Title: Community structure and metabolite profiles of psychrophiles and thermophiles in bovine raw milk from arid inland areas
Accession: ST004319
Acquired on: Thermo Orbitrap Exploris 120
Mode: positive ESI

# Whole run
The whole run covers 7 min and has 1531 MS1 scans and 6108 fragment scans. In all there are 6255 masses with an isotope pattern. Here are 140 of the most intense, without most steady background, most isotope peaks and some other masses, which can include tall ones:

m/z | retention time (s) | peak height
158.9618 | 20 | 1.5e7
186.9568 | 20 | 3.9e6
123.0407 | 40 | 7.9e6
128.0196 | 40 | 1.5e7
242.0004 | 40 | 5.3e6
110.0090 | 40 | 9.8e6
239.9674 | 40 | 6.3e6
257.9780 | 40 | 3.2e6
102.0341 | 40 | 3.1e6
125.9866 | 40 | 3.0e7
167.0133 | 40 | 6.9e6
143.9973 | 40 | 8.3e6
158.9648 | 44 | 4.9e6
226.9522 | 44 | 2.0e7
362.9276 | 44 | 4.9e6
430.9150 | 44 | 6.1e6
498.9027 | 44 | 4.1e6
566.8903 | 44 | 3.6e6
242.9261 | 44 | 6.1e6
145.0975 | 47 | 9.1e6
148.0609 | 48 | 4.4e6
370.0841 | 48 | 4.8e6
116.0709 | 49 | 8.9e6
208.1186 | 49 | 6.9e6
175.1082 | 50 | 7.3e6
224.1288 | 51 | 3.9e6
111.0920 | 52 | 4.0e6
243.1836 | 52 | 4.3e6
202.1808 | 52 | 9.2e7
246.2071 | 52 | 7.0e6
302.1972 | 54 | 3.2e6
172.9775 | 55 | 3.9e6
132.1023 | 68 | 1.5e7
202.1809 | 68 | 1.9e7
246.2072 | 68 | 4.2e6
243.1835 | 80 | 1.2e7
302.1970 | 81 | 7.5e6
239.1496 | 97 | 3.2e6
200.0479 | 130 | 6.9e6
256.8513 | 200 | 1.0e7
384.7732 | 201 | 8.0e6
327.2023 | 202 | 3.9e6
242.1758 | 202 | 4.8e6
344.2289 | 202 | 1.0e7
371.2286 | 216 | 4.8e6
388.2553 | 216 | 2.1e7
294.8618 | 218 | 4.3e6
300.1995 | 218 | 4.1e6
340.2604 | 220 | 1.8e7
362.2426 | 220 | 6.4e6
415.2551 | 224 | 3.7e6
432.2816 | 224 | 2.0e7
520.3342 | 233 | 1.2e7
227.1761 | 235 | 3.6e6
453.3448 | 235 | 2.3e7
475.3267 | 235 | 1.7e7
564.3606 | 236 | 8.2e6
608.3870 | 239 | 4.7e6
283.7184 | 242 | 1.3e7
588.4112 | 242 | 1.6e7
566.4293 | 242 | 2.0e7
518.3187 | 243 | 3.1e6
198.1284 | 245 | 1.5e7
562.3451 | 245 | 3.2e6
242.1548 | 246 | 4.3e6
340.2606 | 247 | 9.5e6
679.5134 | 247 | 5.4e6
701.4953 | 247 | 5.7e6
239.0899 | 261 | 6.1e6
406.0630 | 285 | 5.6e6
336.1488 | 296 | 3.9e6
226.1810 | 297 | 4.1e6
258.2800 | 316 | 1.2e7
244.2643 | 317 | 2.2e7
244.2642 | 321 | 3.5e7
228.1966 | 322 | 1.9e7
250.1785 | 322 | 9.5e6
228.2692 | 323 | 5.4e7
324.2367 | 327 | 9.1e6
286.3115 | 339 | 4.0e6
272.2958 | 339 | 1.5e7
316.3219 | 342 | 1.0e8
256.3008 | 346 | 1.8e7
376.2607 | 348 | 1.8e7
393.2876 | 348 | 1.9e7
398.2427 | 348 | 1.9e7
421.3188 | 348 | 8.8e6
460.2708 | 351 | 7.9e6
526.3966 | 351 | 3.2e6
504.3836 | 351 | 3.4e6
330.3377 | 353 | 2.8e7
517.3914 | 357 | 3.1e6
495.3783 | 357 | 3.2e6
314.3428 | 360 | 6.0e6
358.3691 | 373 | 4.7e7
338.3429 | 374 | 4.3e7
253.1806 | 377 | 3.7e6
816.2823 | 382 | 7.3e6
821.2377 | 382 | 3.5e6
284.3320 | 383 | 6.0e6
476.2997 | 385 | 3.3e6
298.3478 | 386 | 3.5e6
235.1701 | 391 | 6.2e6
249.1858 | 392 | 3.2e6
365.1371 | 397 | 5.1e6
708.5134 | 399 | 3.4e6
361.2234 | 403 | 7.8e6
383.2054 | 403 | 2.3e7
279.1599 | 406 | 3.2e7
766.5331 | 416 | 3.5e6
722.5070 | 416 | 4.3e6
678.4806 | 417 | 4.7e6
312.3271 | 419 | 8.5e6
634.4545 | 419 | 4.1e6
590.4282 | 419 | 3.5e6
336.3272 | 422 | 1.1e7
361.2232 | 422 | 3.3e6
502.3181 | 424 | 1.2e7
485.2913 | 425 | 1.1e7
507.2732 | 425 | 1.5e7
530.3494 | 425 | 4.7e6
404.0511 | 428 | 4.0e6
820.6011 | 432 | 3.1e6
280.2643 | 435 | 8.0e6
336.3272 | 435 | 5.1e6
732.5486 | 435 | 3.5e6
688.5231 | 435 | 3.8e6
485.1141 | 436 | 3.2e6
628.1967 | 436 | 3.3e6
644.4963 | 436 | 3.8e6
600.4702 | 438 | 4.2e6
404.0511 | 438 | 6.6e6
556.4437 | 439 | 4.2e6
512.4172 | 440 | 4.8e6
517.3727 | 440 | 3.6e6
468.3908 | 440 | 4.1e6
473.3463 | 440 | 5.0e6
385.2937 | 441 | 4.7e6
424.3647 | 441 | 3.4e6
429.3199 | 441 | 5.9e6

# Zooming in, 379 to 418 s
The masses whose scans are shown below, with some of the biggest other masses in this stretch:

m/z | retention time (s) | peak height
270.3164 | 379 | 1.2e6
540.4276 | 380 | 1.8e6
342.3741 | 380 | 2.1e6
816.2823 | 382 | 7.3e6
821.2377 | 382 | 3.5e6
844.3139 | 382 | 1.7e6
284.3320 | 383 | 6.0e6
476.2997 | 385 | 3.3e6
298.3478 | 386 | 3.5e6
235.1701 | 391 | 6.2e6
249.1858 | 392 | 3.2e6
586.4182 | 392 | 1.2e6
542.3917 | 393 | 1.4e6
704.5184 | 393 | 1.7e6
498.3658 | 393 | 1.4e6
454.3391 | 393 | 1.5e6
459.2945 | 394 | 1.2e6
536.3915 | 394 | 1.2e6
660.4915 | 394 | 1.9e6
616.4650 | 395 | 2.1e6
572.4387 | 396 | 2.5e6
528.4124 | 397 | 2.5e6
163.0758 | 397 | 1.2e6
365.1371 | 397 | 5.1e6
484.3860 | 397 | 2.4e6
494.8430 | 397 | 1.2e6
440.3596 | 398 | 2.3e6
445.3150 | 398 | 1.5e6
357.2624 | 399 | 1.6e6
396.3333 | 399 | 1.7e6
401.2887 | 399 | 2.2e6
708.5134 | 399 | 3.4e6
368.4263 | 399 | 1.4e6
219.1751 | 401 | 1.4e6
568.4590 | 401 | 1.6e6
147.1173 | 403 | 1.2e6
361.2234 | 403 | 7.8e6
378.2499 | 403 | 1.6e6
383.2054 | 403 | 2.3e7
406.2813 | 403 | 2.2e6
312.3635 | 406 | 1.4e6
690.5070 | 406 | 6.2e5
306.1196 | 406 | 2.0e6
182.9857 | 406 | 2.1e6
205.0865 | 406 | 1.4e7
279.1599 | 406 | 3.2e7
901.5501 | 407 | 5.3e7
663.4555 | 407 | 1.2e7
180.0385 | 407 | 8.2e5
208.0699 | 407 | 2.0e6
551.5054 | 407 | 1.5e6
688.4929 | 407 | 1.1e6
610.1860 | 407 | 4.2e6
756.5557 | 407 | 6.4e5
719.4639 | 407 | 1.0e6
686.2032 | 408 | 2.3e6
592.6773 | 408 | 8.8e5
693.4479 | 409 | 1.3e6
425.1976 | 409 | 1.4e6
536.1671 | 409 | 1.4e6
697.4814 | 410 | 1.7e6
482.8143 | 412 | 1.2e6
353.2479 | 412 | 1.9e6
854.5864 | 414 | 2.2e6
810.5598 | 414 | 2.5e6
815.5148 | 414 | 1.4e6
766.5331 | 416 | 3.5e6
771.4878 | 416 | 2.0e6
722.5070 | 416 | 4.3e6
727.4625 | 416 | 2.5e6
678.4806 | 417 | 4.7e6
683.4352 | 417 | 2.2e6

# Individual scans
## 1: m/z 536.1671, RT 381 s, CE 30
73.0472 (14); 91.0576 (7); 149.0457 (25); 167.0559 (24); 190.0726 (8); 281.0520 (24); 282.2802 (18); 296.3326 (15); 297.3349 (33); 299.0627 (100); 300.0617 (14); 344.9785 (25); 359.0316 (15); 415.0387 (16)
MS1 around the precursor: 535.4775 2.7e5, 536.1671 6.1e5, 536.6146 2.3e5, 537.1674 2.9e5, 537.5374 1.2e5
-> No annotation.

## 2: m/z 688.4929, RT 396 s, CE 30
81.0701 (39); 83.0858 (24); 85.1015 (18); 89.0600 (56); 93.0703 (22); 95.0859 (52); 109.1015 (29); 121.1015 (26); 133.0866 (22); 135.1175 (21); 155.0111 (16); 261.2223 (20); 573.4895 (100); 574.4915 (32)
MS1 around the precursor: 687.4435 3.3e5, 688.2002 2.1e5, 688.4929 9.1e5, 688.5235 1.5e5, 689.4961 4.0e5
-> The ion is C37H71NO8P+.
Peak assignments: 261.2223 = C18H29O+; 155.0111 = C3H8O5P+; 135.1175 = C10H15+; 121.1015 = C9H13+; 109.1015 = C8H13+; 95.0859 = C7H11+; 93.0703 = C7H9+; 85.1015 = C6H13+; 83.0858 = C6H11+; 81.0701 = C6H9+

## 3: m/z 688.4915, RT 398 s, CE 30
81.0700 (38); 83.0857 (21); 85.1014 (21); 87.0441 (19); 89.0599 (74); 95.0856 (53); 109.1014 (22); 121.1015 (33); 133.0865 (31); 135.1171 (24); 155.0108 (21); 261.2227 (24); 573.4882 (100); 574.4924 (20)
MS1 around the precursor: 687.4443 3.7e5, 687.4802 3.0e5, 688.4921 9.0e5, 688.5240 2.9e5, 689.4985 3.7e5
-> The ion is C37H71NO8P+. Likely class: Glycerophospholipids.
Peak assignments: 261.2227 = C18H29O+; 155.0108 = C3H8O5P+; 135.1171 = C10H15+; 121.1015 = C9H13+; 109.1014 = C8H13+; 95.0856 = C7H11+; 87.0441 = C4H7O2+; 85.1014 = C6H13+; 83.0857 = C6H11+; 81.0700 = C6H9+

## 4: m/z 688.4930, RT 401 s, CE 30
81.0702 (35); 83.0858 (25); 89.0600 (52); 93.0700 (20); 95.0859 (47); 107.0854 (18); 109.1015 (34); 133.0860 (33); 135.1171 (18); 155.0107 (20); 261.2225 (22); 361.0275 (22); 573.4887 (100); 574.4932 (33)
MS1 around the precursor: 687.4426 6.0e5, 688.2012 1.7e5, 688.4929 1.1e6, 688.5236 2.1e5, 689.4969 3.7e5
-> The ion is C37H71NO8P+. Likely class: Glycerophospholipids.
Peak assignments: 261.2225 = C18H29O+; 155.0107 = C3H8O5P+; 135.1171 = C10H15+; 109.1015 = C8H13+; 107.0854 = C8H11+; 95.0859 = C7H11+; 93.0700 = C7H9+; 83.0858 = C6H11+; 81.0702 = C6H9+

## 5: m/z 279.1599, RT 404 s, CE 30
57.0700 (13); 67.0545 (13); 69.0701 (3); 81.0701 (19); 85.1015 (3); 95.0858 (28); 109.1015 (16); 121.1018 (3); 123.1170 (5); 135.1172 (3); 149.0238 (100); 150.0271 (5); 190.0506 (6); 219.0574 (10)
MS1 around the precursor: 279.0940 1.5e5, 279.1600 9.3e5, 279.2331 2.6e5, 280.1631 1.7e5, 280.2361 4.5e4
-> Tentative: Dibutyl phthalate (C16H22O4, [M+H]+), CCCCOC(=O)c1ccccc1C(=O)OCCCC, or a close isomer. Class: Benzenoids / Benzene and substituted derivatives.
Peak assignments: 149.0238 = C8H5O3+ (loss of C8H18O); 135.1172 = C10H15+ (loss of C6H8O4); 123.1170 = C9H15+ (loss of C7H8O4); 121.1018 = C9H13+ (loss of C7H10O4); 109.1015 = C8H13+ (loss of C8H10O4); 95.0858 = C7H11+ (loss of C9H12O4); 81.0701 = C6H9+ (loss of C10H14O4); 69.0701 = C5H9+; 67.0545 = C5H7+

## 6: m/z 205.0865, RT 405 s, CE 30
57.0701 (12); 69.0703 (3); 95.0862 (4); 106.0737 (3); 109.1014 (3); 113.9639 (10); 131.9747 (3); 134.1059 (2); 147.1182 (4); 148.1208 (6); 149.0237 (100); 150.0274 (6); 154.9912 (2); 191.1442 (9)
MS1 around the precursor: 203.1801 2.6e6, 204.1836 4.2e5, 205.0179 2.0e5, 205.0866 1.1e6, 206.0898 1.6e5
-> The ion is C12H13O3+.
Peak assignments: 149.0237 = C8H5O3+ (loss of C4H8); 57.0701 = C4H9+ (loss of C8H4O3)

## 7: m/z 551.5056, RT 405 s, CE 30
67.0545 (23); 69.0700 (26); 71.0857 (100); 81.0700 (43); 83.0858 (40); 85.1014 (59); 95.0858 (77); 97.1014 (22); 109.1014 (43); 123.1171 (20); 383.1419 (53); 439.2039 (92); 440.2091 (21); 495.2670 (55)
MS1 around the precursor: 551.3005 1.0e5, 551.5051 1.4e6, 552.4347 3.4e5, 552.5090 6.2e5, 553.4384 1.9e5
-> The ion is C35H67O4+. Likely class: Glycerolipids.
Peak assignments: 123.1171 = C9H15+; 109.1014 = C8H13+; 97.1014 = C7H13+; 95.0858 = C7H11+; 85.1014 = C6H13+; 83.0858 = C6H11+; 81.0700 = C6H9+; 71.0857 = C5H11+; 69.0700 = C5H9+; 67.0545 = C5H7+

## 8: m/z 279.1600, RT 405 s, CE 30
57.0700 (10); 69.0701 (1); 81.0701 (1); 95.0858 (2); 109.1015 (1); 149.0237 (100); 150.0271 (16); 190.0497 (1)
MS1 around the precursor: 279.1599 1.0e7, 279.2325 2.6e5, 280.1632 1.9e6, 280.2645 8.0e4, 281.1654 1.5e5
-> [M+H]+ of C16H22O4; a weak lead is Dibutyl phthalate, CCCCOC(=O)c1ccccc1C(=O)OCCCC or something close to it. Likely class: Benzene and substituted derivatives.
Peak assignments: 149.0237 = C8H5O3+ (loss of C8H18O); 57.0700 = C4H9+

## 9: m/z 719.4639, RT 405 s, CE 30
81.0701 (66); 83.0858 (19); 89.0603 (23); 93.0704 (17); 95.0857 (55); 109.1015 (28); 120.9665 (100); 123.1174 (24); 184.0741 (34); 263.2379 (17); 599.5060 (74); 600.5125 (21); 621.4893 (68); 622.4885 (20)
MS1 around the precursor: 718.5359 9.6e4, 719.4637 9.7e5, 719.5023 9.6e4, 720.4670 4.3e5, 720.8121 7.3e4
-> Small ions: 123.1174 C9H15+, 109.1015 C8H13+, 95.0857 C7H11+, 93.0704 C7H9+, 89.0603 C4H9O2+, 83.0858 C6H11+, 81.0701 C6H9+. Possible markers: 89.0603 (polyethylene glycol unit).

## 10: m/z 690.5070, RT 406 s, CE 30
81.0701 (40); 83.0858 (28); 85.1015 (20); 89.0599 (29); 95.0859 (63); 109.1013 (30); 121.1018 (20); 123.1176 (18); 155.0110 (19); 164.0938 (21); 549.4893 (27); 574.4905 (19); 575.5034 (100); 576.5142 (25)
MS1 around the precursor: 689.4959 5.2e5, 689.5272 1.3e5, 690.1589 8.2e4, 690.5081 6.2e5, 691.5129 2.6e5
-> The ion is C37H73NO8P+.
Peak assignments: 576.5142 = C33H71NO4P+ (loss of C4H2O4); 549.4893 = C35H65O4+ (loss of C2H8NO4P); 155.0110 = C3H8O5P+; 123.1176 = C9H15+; 121.1018 = C9H13+; 109.1013 = C8H13+; 95.0859 = C7H11+; 85.1015 = C6H13+; 83.0858 = C6H11+; 81.0701 = C6H9+

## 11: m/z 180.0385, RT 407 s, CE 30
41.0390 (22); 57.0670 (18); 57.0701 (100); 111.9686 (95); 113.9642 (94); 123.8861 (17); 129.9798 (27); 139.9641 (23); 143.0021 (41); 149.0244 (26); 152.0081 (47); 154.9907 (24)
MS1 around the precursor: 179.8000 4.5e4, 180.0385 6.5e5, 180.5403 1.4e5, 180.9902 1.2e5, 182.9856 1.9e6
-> Precursor loses C2H4 to 152.0081.

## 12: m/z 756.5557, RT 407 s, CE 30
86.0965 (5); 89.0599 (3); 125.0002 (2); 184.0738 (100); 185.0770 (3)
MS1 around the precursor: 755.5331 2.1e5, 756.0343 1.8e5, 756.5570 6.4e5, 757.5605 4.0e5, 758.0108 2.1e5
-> Lipid: PC 34:3 (C42H78NO8P, [M+H]+).
Peak assignments: 184.0738 = C5H15NO4P+; 86.0965 = C5H12N+

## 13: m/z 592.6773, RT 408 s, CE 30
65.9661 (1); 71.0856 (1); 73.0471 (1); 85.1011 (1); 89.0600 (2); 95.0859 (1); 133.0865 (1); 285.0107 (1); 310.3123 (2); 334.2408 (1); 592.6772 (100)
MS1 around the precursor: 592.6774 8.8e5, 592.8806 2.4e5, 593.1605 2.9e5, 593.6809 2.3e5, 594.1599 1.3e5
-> Likely siloxane background ion. This scan alone may not settle the call.

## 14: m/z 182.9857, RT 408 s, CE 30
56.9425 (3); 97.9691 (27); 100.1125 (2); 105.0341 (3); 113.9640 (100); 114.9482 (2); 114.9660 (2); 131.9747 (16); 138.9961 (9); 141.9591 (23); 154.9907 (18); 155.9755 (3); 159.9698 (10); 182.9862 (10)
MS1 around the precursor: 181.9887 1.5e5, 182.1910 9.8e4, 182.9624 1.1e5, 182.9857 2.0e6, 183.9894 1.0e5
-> Likely inorganic or metal-containing ion.

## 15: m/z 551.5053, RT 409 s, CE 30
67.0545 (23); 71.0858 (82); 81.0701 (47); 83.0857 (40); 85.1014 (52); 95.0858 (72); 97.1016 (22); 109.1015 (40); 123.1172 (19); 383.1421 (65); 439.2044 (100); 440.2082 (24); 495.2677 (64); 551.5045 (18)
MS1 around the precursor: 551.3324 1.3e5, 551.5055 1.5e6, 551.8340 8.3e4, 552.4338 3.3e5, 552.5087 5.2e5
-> The ion is C35H67O4+. Likely class: Glycerolipids.
Peak assignments: 551.5045 = C35H67O4+ precursor; 123.1172 = C9H15+; 109.1015 = C8H13+; 97.1016 = C7H13+; 95.0858 = C7H11+; 85.1014 = C6H13+; 83.0857 = C6H11+; 81.0701 = C6H9+; 71.0858 = C5H11+; 67.0545 = C5H7+

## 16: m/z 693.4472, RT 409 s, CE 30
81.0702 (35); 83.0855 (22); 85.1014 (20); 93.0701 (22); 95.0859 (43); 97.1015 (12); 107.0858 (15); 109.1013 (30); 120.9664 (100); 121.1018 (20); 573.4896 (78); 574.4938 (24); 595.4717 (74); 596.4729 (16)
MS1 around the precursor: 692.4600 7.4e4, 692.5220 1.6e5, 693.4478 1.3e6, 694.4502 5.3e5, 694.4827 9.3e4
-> The ion is C37H67NaO8P+. Likely class: Glycerophospholipids.
Peak assignments: 595.4717 = C37H64NaO4+ (loss of H3PO4); 121.1018 = C9H13+; 109.1013 = C8H13+; 107.0858 = C8H11+; 97.1015 = C7H13+; 95.0859 = C7H11+; 93.0701 = C7H9+; 85.1014 = C6H13+; 83.0855 = C6H11+; 81.0702 = C6H9+

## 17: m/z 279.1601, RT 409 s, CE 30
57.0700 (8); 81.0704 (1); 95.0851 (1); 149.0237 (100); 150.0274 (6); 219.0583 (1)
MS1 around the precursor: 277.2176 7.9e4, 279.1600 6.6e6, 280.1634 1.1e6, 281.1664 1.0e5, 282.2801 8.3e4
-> [M+H]+ of C16H22O4; a weak lead is Dibutyl phthalate, CCCCOC(=O)c1ccccc1C(=O)OCCCC or something close to it. Likely class: Benzene and substituted derivatives.
Peak assignments: 149.0237 = C8H5O3+ (loss of C8H18O); 57.0700 = C4H9+

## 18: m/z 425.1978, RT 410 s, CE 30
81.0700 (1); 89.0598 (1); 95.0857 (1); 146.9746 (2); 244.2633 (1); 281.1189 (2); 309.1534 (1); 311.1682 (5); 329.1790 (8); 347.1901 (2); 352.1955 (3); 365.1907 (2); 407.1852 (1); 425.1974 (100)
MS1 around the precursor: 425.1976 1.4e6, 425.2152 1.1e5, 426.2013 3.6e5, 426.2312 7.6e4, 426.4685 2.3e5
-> Small ions: 95.0857 C7H11+, 89.0598 C4H9O2+, 81.0700 C6H9+.

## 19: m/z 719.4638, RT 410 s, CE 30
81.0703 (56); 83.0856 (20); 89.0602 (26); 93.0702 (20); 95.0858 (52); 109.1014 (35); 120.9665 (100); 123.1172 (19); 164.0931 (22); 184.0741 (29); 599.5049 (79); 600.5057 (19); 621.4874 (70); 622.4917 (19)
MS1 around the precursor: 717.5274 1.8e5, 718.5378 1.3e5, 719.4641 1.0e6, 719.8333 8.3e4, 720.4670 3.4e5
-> Tentative composition C39H69NaO8P+. Likely class: Glycerophospholipids.
Peak assignments: 621.4874 = C39H66NaO4+ (loss of H3PO4); 123.1172 = C9H15+; 109.1014 = C8H13+; 95.0858 = C7H11+; 93.0702 = C7H9+; 83.0856 = C6H11+; 81.0703 = C6H9+

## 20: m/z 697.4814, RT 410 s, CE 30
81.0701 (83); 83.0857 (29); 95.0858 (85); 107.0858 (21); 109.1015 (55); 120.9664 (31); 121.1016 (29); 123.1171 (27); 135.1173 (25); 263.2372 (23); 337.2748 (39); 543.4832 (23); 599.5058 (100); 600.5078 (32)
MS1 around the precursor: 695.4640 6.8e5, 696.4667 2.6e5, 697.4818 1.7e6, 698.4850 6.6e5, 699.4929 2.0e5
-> A weak lead: PA 36:4, C39H69O8P, [M+H]+.
Peak assignments: 599.5058 = C39H67O4+ (loss of H3PO4); 337.2748 = C21H37O3+; 263.2372 = C18H31O+; 135.1173 = C10H15+; 123.1171 = C9H15+; 121.1016 = C9H13+; 109.1015 = C8H13+; 107.0858 = C8H11+; 95.0858 = C7H11+; 83.0857 = C6H11+; 81.0701 = C6H9+

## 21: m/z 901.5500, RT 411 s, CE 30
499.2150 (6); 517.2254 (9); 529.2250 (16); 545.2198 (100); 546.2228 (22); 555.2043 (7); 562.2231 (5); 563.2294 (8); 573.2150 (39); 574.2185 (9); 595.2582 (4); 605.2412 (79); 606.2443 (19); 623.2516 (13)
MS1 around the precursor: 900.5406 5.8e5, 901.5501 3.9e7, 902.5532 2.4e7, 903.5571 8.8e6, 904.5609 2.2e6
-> Ion C55H73N4O7+, likely [M+H]+ of C55H72N4O7; structure open. Likely class: Tetrapyrroles and derivatives.
Peak assignments: 623.2516 = C35H35N4O7+; 605.2412 = C35H33N4O6+; 573.2150 = C34H29N4O5+; 563.2294 = C33H31N4O5+; 545.2198 = C33H29N4O4+; 517.2254 = C32H29N4O3+; 499.2150 = C32H27N4O2+

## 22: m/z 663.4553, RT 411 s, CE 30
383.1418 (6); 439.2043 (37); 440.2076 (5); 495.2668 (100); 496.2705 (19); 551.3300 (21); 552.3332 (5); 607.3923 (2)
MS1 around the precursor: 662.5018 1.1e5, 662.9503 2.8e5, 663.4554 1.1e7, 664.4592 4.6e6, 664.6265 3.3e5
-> Likely Tris(2,4-di-tert-butylphenyl)phosphate, CC(C)(C)c1ccc(OP(=O)(Oc2ccc(C(C)(C)C)cc2C(C)(C)C)Oc2ccc(C(C)(C)C)cc2C(C)(C)C)c(C(C)(C)C)c1 (C42H63O4P, [M+H]+). Likely class: Organic phosphoric acids and derivatives.
Peak assignments: 551.3300 = C34H48O4P+ (loss of C8H16); 495.2668 = C30H40O4P+ (loss of C12H24); 439.2043 = C26H32O4P+; 383.1418 = C22H24O4P+
Possible structures for C42H63O4P [M+H]+ (probability): Tris(2,4-di-tert-butylphenyl)phosphate, CC(C)(C)c1ccc(OP(=O)(Oc2ccc(C(C)(C)C)cc2C(C)(C)C)Oc2ccc(C(C)(C)C)cc2C(C)(C)C)c(C(C)(C)C)c1 83%; not listed 17%

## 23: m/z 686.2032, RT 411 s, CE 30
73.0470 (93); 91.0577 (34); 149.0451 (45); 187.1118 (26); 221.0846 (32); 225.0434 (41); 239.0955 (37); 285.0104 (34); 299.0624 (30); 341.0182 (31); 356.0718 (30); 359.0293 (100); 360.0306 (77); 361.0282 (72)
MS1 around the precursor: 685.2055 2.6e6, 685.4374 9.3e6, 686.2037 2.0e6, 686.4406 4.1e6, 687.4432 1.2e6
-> Likely siloxane background ion. The spectrum may be mixed.

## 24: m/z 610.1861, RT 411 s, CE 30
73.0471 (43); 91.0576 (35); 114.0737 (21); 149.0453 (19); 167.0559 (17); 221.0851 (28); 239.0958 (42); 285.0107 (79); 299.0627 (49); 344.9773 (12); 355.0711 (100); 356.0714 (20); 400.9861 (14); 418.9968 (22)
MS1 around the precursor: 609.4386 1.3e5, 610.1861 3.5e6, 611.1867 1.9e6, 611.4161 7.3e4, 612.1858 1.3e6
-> Small ions: 149.0453 C5H9O5+.

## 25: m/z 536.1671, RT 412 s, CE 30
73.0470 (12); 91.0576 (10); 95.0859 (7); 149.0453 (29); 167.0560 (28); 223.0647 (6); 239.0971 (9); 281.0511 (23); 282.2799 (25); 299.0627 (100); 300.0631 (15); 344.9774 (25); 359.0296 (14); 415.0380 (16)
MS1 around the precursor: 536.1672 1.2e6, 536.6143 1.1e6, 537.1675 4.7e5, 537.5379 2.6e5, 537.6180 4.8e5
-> Small ions: 149.0453 C5H9O5+, 95.0859 C7H11+. The spectrum may be mixed.

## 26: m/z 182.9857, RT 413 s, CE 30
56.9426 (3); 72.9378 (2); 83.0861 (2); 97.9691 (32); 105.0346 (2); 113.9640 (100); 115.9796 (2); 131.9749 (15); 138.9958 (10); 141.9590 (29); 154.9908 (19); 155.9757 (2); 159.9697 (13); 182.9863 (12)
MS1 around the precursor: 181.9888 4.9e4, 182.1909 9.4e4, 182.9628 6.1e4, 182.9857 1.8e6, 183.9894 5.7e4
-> Likely inorganic or metal-containing ion.

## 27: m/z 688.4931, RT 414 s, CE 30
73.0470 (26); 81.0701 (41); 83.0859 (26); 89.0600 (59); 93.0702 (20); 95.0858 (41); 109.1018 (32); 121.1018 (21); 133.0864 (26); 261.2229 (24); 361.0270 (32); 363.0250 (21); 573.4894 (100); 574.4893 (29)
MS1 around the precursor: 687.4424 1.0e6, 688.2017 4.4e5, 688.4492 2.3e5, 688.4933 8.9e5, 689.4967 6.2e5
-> The ion is C37H71NO8P+. Likely class: Glycerophospholipids.
Peak assignments: 261.2229 = C18H29O+; 121.1018 = C9H13+; 109.1018 = C8H13+; 95.0858 = C7H11+; 93.0702 = C7H9+; 83.0859 = C6H11+; 81.0701 = C6H9+

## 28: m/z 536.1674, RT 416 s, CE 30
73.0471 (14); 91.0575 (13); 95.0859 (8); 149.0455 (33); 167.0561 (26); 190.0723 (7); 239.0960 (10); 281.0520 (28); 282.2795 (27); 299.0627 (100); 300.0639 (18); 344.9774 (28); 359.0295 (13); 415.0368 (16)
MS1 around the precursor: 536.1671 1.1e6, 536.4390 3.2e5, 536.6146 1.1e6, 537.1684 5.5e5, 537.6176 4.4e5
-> Small ions: 95.0859 C7H11+. The spectrum may be mixed.

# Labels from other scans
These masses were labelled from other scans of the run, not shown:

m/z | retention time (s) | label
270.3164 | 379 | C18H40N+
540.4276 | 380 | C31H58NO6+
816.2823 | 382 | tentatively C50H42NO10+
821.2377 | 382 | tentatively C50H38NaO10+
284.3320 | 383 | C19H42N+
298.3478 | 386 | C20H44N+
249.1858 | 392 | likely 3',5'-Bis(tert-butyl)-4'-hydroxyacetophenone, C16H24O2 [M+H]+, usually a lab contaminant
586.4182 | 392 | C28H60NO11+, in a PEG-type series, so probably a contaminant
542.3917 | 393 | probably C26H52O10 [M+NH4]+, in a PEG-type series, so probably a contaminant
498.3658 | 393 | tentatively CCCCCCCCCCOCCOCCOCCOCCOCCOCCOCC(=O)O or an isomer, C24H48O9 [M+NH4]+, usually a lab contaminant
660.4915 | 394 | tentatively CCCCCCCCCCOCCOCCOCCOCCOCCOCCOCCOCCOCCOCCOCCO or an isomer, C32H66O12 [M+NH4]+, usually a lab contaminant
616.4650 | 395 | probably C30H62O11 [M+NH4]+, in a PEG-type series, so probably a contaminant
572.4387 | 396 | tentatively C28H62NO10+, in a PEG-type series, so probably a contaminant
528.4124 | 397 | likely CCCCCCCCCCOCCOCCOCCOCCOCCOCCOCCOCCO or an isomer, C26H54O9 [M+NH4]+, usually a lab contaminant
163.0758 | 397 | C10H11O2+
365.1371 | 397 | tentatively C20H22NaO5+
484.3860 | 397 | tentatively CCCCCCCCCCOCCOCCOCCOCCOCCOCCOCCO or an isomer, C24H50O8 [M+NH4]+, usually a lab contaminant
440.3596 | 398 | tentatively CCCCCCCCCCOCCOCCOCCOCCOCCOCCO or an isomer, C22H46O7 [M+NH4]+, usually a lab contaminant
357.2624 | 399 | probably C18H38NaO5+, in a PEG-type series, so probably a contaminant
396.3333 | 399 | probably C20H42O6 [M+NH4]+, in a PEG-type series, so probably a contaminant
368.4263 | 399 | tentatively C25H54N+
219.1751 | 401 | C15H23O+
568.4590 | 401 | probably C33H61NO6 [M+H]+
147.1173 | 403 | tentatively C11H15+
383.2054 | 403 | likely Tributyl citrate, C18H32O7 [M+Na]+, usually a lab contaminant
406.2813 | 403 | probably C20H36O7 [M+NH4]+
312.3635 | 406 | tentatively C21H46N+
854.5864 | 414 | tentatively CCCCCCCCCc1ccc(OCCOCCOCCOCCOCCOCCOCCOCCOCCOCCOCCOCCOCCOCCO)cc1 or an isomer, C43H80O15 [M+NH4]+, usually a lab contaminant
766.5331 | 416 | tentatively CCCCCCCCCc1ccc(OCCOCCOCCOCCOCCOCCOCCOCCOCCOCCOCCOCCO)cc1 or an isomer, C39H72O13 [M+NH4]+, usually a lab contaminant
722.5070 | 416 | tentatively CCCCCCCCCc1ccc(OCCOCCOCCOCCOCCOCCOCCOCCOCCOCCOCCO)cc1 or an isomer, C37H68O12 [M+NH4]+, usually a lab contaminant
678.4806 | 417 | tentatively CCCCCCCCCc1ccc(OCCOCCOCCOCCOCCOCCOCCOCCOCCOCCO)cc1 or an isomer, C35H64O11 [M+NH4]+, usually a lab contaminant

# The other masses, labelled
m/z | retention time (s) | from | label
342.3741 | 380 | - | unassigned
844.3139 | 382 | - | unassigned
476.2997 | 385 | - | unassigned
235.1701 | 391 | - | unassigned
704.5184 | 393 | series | likely a PEG-type polymer or detergent, one of a series 44.026 Da apart in neutral mass
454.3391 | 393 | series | likely a PEG-type polymer or detergent, one of a series 44.026 Da apart in neutral mass
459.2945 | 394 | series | likely a PEG-type polymer or detergent, one of a series 44.026 Da apart in neutral mass
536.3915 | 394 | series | likely a PEG-type polymer or detergent, one of a series 44.026 Da apart in neutral mass
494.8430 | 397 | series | likely a PEG-type polymer or detergent, one of a series 44.026 Da apart in neutral mass
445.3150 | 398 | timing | probably [M+Na]+ of the molecule that gives 440.3596 (tentatively CCCCCCCCCCOCCOCCOCCOCCOCCOCCO or an isomer), usually a lab contaminant
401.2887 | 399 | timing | probably [M+Na]+ of the molecule that gives 396.3333 (C20H42O6), in a PEG-type series, so probably a contaminant
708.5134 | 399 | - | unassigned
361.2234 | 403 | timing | probably [M+H]+ of the molecule that gives 383.2054 (likely Tributyl citrate), usually a lab contaminant
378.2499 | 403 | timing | probably [M+NH4]+ of the molecule that gives 383.2054 (likely Tributyl citrate), usually a lab contaminant
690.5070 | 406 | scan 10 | C37H73NO8P+
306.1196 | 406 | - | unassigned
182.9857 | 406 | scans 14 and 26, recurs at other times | probably an inorganic or metal-containing ion (perhaps background, or a peak's tail)
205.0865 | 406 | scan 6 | C12H13O3+
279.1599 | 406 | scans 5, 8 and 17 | tentatively Dibutyl phthalate or an isomer, C16H22O4 [M+H]+, usually a lab contaminant
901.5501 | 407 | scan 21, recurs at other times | probably C55H72N4O7 [M+H]+ (perhaps background, or a peak's tail)
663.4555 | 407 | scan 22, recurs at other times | likely Tris(2,4-di-tert-butylphenyl)phosphate, C42H63O4P [M+H]+, usually a lab contaminant (perhaps background, or a peak's tail)
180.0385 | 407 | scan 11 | unassigned
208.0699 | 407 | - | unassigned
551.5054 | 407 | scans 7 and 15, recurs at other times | C35H67O4+ (perhaps background, or a peak's tail)
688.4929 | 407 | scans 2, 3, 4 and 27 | C37H71NO8P+
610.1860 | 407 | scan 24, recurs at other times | unassigned (perhaps background, or a peak's tail)
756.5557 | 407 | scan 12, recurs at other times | PC 34:3, C42H78NO8P [M+H]+ (perhaps background, or a peak's tail)
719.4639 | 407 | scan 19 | tentatively C39H69NaO8P+
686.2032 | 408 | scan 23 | probably a siloxane background ion
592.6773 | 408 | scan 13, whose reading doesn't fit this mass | unassigned
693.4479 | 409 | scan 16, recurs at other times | C37H67NaO8P+ (perhaps background, or a peak's tail)
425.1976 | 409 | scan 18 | unassigned
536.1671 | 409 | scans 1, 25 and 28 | unassigned
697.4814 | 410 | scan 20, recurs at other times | tentatively PA 36:4, C39H69O8P [M+H]+ (perhaps background, or a peak's tail)
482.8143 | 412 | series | likely a PEG-type polymer or detergent, one of a series 44.026 Da apart in neutral mass
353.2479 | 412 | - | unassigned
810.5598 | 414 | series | likely a PEG-type polymer or detergent, one of a series 44.026 Da apart in neutral mass
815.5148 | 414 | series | likely a PEG-type polymer or detergent, one of a series 44.026 Da apart in neutral mass
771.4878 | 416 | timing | probably [M+Na]+ of the molecule that gives 766.5331 (C39H72O13), usually a lab contaminant
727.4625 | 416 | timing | probably [M+Na]+ of the molecule that gives 722.5070 (C37H68O12), usually a lab contaminant
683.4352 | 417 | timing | probably [M+Na]+ of the molecule that gives 678.4806 (C35H64O11), usually a lab contaminant

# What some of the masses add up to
- At 398 s, 2 masses probably come from one molecule, tentatively CCCCCCCCCCOCCOCCOCCOCCOCCOCCO or an isomer (C22H46O7), usually a lab contaminant: 440.3596 [M+NH4]+ and 445.3150 [M+Na]+.
- At 399 s, 2 masses probably come from one molecule, C20H42O6, in a PEG-type series, so probably a contaminant: 396.3333 [M+NH4]+ and 401.2887 [M+Na]+.
- At 403 s, 3 masses probably come from one molecule, likely Tributyl citrate (C18H32O7), usually a lab contaminant: 383.2054 [M+Na]+, 361.2234 [M+H]+ and 378.2499 [M+NH4]+.
- At 416 s, 2 masses probably come from one molecule, tentatively CCCCCCCCCc1ccc(OCCOCCOCCOCCOCCOCCOCCOCCOCCOCCOCCOCCO)cc1 or an isomer (C39H72O13), usually a lab contaminant: 766.5331 [M+NH4]+ and 771.4878 [M+Na]+.
- At 416 s, 2 masses probably come from one molecule, tentatively CCCCCCCCCc1ccc(OCCOCCOCCOCCOCCOCCOCCOCCOCCOCCOCCO)cc1 or an isomer (C37H68O12), usually a lab contaminant: 722.5070 [M+NH4]+ and 727.4625 [M+Na]+.
- At 417 s, 2 masses probably come from one molecule, tentatively CCCCCCCCCc1ccc(OCCOCCOCCOCCOCCOCCOCCOCCOCCOCCO)cc1 or an isomer (C35H64O11), usually a lab contaminant: 678.4806 [M+NH4]+ and 683.4352 [M+Na]+.